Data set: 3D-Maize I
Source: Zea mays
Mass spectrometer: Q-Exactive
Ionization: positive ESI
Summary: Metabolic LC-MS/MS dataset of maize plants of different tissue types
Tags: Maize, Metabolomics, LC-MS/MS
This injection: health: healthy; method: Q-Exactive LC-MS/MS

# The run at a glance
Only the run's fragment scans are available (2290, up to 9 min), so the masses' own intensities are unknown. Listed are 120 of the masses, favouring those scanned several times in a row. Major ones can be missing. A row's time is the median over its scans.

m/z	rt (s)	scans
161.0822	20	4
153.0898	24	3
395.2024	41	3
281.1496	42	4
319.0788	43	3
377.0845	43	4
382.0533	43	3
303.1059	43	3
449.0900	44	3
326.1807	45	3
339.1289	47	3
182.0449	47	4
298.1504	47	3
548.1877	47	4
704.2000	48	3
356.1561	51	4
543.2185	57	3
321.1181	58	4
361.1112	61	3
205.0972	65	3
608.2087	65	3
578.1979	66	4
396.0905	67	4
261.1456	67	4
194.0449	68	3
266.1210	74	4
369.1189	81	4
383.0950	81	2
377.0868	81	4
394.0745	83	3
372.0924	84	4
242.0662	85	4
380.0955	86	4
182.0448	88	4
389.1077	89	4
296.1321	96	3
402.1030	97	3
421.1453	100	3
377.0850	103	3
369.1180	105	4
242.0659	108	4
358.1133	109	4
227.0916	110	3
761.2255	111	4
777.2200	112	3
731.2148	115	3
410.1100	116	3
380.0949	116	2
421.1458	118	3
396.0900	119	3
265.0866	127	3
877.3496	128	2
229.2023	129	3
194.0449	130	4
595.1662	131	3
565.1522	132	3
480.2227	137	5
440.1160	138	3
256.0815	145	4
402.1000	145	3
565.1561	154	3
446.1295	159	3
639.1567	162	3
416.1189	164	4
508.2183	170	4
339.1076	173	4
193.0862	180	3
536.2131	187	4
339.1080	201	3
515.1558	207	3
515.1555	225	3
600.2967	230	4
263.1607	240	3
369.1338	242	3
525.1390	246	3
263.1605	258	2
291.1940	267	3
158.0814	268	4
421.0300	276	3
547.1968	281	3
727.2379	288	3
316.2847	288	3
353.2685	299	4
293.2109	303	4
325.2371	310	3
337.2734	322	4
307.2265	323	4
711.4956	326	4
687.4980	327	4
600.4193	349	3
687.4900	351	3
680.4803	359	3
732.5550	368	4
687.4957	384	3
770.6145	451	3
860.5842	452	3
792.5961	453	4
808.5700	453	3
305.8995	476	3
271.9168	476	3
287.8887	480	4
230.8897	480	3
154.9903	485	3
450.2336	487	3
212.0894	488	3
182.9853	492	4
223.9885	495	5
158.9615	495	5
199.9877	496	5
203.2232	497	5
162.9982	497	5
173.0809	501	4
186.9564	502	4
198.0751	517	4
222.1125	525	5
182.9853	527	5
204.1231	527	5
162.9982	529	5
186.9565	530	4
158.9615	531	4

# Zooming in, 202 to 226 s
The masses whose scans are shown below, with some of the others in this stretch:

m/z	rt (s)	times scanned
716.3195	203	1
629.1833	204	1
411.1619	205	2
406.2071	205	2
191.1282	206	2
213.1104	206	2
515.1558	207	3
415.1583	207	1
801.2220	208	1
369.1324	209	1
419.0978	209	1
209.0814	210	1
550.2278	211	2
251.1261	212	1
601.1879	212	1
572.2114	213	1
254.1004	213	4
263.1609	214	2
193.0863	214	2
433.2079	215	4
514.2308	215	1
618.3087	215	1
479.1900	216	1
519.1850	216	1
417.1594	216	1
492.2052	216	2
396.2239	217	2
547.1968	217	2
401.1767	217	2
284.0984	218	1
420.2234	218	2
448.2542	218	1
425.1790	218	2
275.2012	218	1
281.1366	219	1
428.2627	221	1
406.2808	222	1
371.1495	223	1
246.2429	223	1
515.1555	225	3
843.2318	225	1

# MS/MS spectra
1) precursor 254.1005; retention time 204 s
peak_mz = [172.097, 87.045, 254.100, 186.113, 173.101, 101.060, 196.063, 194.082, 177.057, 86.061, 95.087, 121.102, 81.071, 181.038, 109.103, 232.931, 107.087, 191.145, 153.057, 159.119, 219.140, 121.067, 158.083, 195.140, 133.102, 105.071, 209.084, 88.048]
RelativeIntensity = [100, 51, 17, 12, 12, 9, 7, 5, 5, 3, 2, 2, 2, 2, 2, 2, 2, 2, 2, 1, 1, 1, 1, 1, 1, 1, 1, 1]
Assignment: Tentatively 2-[acetyl(2-acetyloxyethyl)amino]ethyl acetate, CC(=O)OCCN(CCOC(C)=O)C(C)=O (C10H17NO5, [M+Na]+). (p = 0.63). Likely class: Carboxylic acids and derivatives.
Ranked candidates for C10H17NO5 [M+Na]+:
63% 2-[acetyl(2-acetyloxyethyl)amino]ethyl acetate, CC(=O)OCCN(CCOC(C)=O)C(C)=O
37% not listed
Assigned peaks:
m/z 254.100 C10H17NNaO5+ (precursor)
m/z 194.082 C10H12NO3+
m/z 186.113 C9H16NO3+ (loss of CHNaO2)
m/z 172.097 C8H14NO3+ (loss of C2H3NaO2)
m/z 101.060 C5H9O2+
m/z 87.045 C4H7O2+

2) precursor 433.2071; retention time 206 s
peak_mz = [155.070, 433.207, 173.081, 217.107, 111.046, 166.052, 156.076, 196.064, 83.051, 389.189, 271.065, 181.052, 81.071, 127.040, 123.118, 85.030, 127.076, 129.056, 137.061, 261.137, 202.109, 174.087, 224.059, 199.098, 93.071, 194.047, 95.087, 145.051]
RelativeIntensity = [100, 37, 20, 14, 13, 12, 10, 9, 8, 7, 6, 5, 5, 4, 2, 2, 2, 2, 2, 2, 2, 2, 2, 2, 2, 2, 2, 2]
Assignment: Ion formula probably C20H33O10+. Another ion of the same compound would help confirm this. (p = 0.51).
Assigned peaks:
m/z 433.207 C20H33O10+ (precursor)
m/z 217.107 C10H17O5+
m/z 173.081 C8H13O4+
m/z 155.070 C8H11O3+

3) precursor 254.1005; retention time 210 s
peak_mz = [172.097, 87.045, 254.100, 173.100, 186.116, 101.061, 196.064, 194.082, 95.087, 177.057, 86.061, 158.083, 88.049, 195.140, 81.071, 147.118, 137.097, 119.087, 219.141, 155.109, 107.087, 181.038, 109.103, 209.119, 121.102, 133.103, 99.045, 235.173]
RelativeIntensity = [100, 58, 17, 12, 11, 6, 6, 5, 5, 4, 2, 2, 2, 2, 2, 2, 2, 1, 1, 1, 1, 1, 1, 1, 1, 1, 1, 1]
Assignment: Ion C10H17NNaO5+, likely [M+Na]+ of C10H17NO5; structure open. (p = 0.90). Likely class: Carboxylic acids and derivatives. Another ion of the same compound would help confirm this.
Assigned peaks:
m/z 254.100 C10H17NNaO5+ (precursor)
m/z 194.082 C10H12NO3+
m/z 172.097 C8H14NO3+ (loss of C2H3NaO2)
m/z 87.045 C4H7O2+

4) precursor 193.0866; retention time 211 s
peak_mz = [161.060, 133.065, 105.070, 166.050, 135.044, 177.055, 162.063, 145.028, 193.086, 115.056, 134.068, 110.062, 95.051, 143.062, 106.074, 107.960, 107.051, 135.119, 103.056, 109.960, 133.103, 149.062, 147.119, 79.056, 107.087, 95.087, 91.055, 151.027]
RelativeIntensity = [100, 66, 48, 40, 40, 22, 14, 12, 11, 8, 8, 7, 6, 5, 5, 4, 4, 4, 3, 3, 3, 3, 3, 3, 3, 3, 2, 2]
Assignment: Likely Sinapyl alcohol, COc1cc(C=CCO)cc(OC)c1O or a close isomer (C11H14O4, [M+H-H2O]+). (p = 0.75). Likely class: Phenols.
Ranked candidates for C11H14O4 [M+H-H2O]+:
18% Sinapyl alcohol, COc1cc(C=CCO)cc(OC)c1O
82% not listed
Assigned peaks:
m/z 193.086 C11H13O3+ (precursor)
m/z 177.055 C10H9O3+ (loss of CH4)
m/z 161.060 C10H9O2+ (loss of CH4O)
m/z 145.028 C9H5O2+
m/z 135.044 C8H7O2+ (loss of C3H6O)
m/z 133.065 C9H9O+ (loss of C2H4O2)
m/z 105.070 C8H9+ (loss of C3H4O3)

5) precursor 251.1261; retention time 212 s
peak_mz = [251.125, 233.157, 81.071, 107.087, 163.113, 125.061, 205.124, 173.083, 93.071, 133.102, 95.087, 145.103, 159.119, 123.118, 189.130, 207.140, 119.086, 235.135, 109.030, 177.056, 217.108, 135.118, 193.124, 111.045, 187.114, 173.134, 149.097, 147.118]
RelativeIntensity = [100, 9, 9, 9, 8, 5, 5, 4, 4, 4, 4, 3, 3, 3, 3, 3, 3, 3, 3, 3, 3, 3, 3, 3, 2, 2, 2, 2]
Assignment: Low-mass fragments fit 173.083 C9H9N4+, 135.118 C10H15+, 125.061 C7H9O2+.

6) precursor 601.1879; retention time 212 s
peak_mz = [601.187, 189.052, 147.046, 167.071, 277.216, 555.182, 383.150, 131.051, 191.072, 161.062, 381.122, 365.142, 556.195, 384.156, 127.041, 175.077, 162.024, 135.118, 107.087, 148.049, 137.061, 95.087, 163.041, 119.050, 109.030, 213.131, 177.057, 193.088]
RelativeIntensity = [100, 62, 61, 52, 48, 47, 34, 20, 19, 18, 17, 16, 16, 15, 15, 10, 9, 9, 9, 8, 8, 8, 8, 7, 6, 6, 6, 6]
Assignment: Low-mass fragments fit 137.061 C8H9O2+.

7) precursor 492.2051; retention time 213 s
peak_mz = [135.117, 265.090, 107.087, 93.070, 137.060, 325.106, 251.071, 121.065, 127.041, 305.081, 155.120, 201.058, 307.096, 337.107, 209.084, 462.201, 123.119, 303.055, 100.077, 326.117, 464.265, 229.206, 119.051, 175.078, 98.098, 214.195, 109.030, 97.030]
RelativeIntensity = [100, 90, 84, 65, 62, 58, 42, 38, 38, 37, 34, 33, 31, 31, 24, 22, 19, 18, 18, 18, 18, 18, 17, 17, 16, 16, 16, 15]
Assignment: Low-mass fragments fit 135.117 C10H15+, 121.065 C8H9O+, 93.070 C7H9+.

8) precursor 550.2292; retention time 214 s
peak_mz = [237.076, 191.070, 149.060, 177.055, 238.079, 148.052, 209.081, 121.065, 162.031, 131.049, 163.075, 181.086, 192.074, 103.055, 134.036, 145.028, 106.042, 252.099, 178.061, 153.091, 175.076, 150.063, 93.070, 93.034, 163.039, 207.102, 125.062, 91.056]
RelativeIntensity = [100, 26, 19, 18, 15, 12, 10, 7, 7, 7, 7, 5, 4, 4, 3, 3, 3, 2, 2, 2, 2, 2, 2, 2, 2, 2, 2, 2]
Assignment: Tentative formulas, best first: C27H36NO11+ 0.69. If C27H36NO11+: assigned ions: 237.076 C12H13O5+, 209.081 C11H13O4+, 191.070 C11H11O3+, 181.086 C10H13O3+, 177.055 C10H9O3+, 163.075 C10H11O2+, 149.060 C9H9O2+, 131.049 C9H7O+, 121.065 C8H9O+.

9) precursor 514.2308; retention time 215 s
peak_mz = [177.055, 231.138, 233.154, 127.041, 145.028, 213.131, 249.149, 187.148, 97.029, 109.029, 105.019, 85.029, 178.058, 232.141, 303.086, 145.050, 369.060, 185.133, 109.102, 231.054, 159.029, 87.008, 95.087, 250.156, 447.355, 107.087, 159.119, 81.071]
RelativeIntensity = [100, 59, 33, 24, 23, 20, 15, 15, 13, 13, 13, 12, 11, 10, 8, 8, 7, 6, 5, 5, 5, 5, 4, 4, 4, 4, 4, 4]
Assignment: Ion C24H36NO11+, likely [M+NH4]+ of C24H32O11; structure open. (p = 0.81).
Assigned peaks:
m/z 249.149 C15H21O3+
m/z 233.154 C15H21O2+
m/z 231.138 C15H19O2+
m/z 187.148 C14H19+
m/z 185.133 C14H17+
m/z 177.055 C10H9O3+
m/z 159.029 C6H7O5+
m/z 145.050 C6H9O4+
m/z 145.028 C9H5O2+
m/z 109.102 C8H13+
m/z 109.029 C6H5O2+
m/z 105.019 C3H5O4+
m/z 97.029 C5H5O2+
m/z 87.008 C3H3O3+
m/z 85.029 C4H5O2+

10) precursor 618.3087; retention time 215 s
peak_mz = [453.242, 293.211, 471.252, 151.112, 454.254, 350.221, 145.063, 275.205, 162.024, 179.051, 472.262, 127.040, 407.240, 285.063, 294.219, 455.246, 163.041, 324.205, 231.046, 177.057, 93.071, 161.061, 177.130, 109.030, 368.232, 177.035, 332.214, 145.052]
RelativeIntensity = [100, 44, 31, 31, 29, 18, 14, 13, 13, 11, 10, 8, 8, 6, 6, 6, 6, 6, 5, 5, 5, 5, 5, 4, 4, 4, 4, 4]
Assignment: Ion formula probably C28H48N3O10S+. (p = 0.67).
Ranked candidates for C28H47N3O10S [M+H]+:
13% CCCCCC(O)C(C=CC(=O)CCCCCCCC(=O)O)SCC(NC(=O)CCC(N)C(=O)O)C(=O)NCC(=O)O (in silico)
87% not listed
Assigned peaks:
m/z 472.262 C26H38N3O3S+
m/z 454.254 C26H36N3O2S+
m/z 453.242 C23H37N2O5S+
m/z 350.221 C19H30N2O4+•
m/z 332.214 C22H26N3+
m/z 294.219 C16H28N3O2+
m/z 275.205 C15H31O2S+
m/z 231.046 C4H11N2O9+
m/z 179.051 C8H9N3S+•
m/z 161.061 C10H9O2+
m/z 151.112 C10H15O+
m/z 145.063 C8H7N3+•
m/z 127.040 C6H7O3+

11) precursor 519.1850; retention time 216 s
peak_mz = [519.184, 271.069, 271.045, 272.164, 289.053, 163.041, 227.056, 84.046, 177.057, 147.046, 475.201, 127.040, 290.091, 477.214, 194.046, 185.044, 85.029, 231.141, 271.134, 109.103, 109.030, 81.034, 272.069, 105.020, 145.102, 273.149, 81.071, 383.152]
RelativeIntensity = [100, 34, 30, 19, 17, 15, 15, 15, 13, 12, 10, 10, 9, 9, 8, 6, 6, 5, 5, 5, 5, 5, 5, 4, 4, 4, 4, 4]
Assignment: Comes out with scan 9, and the two masses fit one molecule, C24H32O11, as [M+NH4]+ there and [M+Na]+ here. The ion is then C24H32NaO11+.

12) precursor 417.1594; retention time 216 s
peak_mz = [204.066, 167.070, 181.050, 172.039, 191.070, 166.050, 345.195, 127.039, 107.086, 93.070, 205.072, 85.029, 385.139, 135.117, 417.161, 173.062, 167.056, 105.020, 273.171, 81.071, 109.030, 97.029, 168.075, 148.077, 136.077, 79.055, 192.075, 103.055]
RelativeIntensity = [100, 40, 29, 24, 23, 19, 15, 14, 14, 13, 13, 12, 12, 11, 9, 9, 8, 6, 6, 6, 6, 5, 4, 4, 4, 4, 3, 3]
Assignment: Ion formula probably C20H25N4O4S+. (p = 0.57).
Assigned peaks:
m/z 417.161 C20H25N4O4S+ (precursor)
m/z 273.171 C15H21N4O+
m/z 204.066 C11H10NO3+
m/z 191.070 C11H11O3+
m/z 181.050 C9H9O4+
m/z 167.070 C9H11O3+
m/z 166.050 C8H8NO3+
m/z 135.117 C10H15+
m/z 127.039 C6H7O3+
m/z 109.030 C6H5O2+
m/z 107.086 C8H11+
m/z 105.020 C4HN4+
m/z 97.029 C5H5O2+
m/z 93.070 C7H9+
m/z 85.029 C4H5O2+

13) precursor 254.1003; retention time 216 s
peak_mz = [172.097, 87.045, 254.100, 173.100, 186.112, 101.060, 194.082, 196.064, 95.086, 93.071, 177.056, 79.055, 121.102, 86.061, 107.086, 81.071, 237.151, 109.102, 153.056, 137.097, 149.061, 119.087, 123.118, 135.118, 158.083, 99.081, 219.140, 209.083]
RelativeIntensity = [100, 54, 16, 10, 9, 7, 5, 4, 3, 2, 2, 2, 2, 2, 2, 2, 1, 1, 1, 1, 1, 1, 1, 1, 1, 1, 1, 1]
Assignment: Tentatively 2-[acetyl(2-acetyloxyethyl)amino]ethyl acetate, CC(=O)OCCN(CCOC(C)=O)C(C)=O (C10H17NO5, [M+Na]+). (p = 0.64). Likely class: Carboxylic acids and derivatives.
Ranked candidates for C10H17NO5 [M+Na]+:
64% 2-[acetyl(2-acetyloxyethyl)amino]ethyl acetate, CC(=O)OCCN(CCOC(C)=O)C(C)=O
36% not listed
Assigned peaks:
m/z 254.100 C10H17NNaO5+ (precursor)
m/z 194.082 C10H12NO3+
m/z 186.112 C9H16NO3+ (loss of CHNaO2)
m/z 172.097 C8H14NO3+ (loss of C2H3NaO2)
m/z 101.060 C5H9O2+
m/z 87.045 C4H7O2+

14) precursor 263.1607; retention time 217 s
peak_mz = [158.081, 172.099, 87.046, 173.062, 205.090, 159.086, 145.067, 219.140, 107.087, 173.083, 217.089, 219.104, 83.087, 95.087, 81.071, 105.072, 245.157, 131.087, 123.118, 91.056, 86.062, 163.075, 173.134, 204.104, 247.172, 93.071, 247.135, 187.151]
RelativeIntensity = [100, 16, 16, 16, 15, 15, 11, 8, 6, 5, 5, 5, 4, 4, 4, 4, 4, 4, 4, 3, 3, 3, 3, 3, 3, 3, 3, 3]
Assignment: Ion formula probably C11H23N2O5+. This scan alone may not settle the call. (p = 0.75).
Assigned peaks:
m/z 172.099 C11H12N2+•
m/z 158.081 C7H12NO3+
m/z 107.087 C8H11+
m/z 83.087 C6H11+
m/z 81.071 C6H9+

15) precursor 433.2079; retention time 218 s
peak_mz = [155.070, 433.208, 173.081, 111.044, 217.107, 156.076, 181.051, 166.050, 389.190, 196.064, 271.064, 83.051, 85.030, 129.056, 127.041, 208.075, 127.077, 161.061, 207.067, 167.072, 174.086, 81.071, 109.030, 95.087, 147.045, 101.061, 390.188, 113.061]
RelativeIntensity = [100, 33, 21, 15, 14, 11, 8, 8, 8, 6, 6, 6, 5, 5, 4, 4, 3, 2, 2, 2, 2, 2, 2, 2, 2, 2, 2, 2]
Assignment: Tentatively 1,4,7,14,17,20-hexaoxacyclohexacosane-8,13,21,26-tetrone, O=C1CCCCC(=O)OCCOCCOC(=O)CCCCC(=O)OCCOCCO1 (C20H32O10, [M+H]+). (p = 0.55). Likely class: Carboxylic acids and derivatives. This scan alone may not settle the call.
Ranked candidates for C20H32O10 [M+H]+:
55% 1,4,7,14,17,20-hexaoxacyclohexacosane-8,13,21,26-tetrone, O=C1CCCCC(=O)OCCOCCOC(=O)CCCCC(=O)OCCOCCO1
45% not listed
Assigned peaks:
m/z 433.208 C20H33O10+ (precursor)
m/z 217.107 C10H17O5+
m/z 181.051 C9H9O4+
m/z 173.081 C8H13O4+
m/z 155.070 C8H11O3+
m/z 111.044 C6H7O2+

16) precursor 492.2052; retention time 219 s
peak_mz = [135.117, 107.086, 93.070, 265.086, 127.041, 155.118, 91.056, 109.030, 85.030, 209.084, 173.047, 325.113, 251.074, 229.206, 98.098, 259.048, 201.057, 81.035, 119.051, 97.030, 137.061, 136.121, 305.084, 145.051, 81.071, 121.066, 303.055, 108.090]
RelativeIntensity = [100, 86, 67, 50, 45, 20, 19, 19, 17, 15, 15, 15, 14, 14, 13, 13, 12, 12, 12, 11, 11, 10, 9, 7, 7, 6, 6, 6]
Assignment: Low-mass fragments fit 155.118 C8H15N2O+, 145.051 C7H5N4+, 135.117 C10H15+, 107.086 C8H11+, 93.070 C7H9+.

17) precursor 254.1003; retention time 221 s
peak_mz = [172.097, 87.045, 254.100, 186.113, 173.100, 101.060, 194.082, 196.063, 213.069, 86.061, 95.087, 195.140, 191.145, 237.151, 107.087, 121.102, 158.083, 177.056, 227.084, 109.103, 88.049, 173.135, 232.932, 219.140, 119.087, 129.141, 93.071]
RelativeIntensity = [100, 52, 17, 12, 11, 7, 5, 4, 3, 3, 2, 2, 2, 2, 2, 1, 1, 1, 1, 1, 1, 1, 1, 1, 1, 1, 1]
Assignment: Tentatively 2-[acetyl(2-acetyloxyethyl)amino]ethyl acetate, CC(=O)OCCN(CCOC(C)=O)C(C)=O (C10H17NO5, [M+Na]+). (p = 0.64). Likely class: Carboxylic acids and derivatives.
Ranked candidates for C10H17NO5 [M+Na]+:
64% 2-[acetyl(2-acetyloxyethyl)amino]ethyl acetate, CC(=O)OCCN(CCOC(C)=O)C(C)=O
36% not listed
Assigned peaks:
m/z 254.100 C10H17NNaO5+ (precursor)
m/z 194.082 C10H12NO3+
m/z 186.113 C9H16NO3+ (loss of CHNaO2)
m/z 172.097 C8H14NO3+ (loss of C2H3NaO2)
m/z 101.060 C5H9O2+
m/z 87.045 C4H7O2+

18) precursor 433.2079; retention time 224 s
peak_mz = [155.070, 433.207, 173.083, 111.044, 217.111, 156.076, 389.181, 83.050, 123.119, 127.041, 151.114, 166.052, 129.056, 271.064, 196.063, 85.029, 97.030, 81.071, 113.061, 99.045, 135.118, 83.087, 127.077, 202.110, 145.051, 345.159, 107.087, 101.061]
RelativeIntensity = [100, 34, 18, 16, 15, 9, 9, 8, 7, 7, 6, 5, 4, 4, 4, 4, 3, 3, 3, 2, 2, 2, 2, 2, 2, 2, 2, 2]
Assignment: Low-mass fragments fit 111.044 C6H7O2+, 83.050 C5H7O+.

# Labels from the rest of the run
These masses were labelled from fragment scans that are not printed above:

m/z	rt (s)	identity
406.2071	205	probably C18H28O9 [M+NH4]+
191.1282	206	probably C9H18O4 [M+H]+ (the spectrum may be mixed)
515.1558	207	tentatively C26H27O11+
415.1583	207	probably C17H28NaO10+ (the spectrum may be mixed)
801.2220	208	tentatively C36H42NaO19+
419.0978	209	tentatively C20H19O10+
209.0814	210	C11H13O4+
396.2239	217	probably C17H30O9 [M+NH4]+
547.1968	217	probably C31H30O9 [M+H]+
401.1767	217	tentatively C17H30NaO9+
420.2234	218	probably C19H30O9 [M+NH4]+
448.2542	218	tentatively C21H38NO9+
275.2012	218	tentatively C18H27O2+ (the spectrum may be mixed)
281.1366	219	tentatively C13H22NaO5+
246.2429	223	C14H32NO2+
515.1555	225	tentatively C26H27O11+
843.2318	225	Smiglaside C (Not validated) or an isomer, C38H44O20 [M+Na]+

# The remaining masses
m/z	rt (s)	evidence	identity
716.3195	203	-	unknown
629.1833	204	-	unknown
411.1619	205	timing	probably [M+Na]+ of the molecule that gives 406.2071 (C18H28O9)
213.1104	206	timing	probably [M+Na]+ of the molecule that gives 191.1282 (C9H18O4)
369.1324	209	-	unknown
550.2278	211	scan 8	unknown
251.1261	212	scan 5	unknown
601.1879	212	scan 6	unknown
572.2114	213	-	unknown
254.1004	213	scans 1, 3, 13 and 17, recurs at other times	tentatively 2-[acetyl(2-acetyloxyethyl)amino]ethyl acetate, C10H17NO5 [M+Na]+, usually a lab contaminant (perhaps background, or a peak's tail)
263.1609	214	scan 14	tentatively C11H23N2O5+
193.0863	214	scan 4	likely Sinapyl alcohol or an isomer, C11H14O4 [M+H-H2O]+
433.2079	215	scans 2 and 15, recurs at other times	tentatively 1,4,7,14,17,20-hexaoxacyclohexacosane-8,13,21,26-tetrone, C20H32O10 [M+H]+, usually a lab contaminant (perhaps background, or a peak's tail)
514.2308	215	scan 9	probably C24H32O11 [M+NH4]+
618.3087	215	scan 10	tentatively C28H48N3O10S+
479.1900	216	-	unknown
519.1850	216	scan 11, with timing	probably [M+Na]+ of the molecule that gives 514.2308 (C24H32O11)
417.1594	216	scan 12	tentatively C20H25N4O4S+
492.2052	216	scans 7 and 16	unknown
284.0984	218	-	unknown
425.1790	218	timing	probably [M+Na]+ of the molecule that gives 420.2234 (C19H30O9)
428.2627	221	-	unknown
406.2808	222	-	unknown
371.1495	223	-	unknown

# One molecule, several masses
- At 205 s, 2 masses probably come from one molecule, C18H28O9: 406.2071 [M+NH4]+ and 411.1619 [M+Na]+.
- At 206 s, 2 masses probably come from one molecule, C9H18O4: 191.1282 [M+H]+ and 213.1104 [M+Na]+.
- At 215 s, 2 masses probably come from one molecule, C24H32O11: 514.2308 [M+NH4]+ and 519.1850 [M+Na]+.
- At 218 s, 2 masses probably come from one molecule, C19H30O9: 420.2234 [M+NH4]+ and 425.1790 [M+Na]+.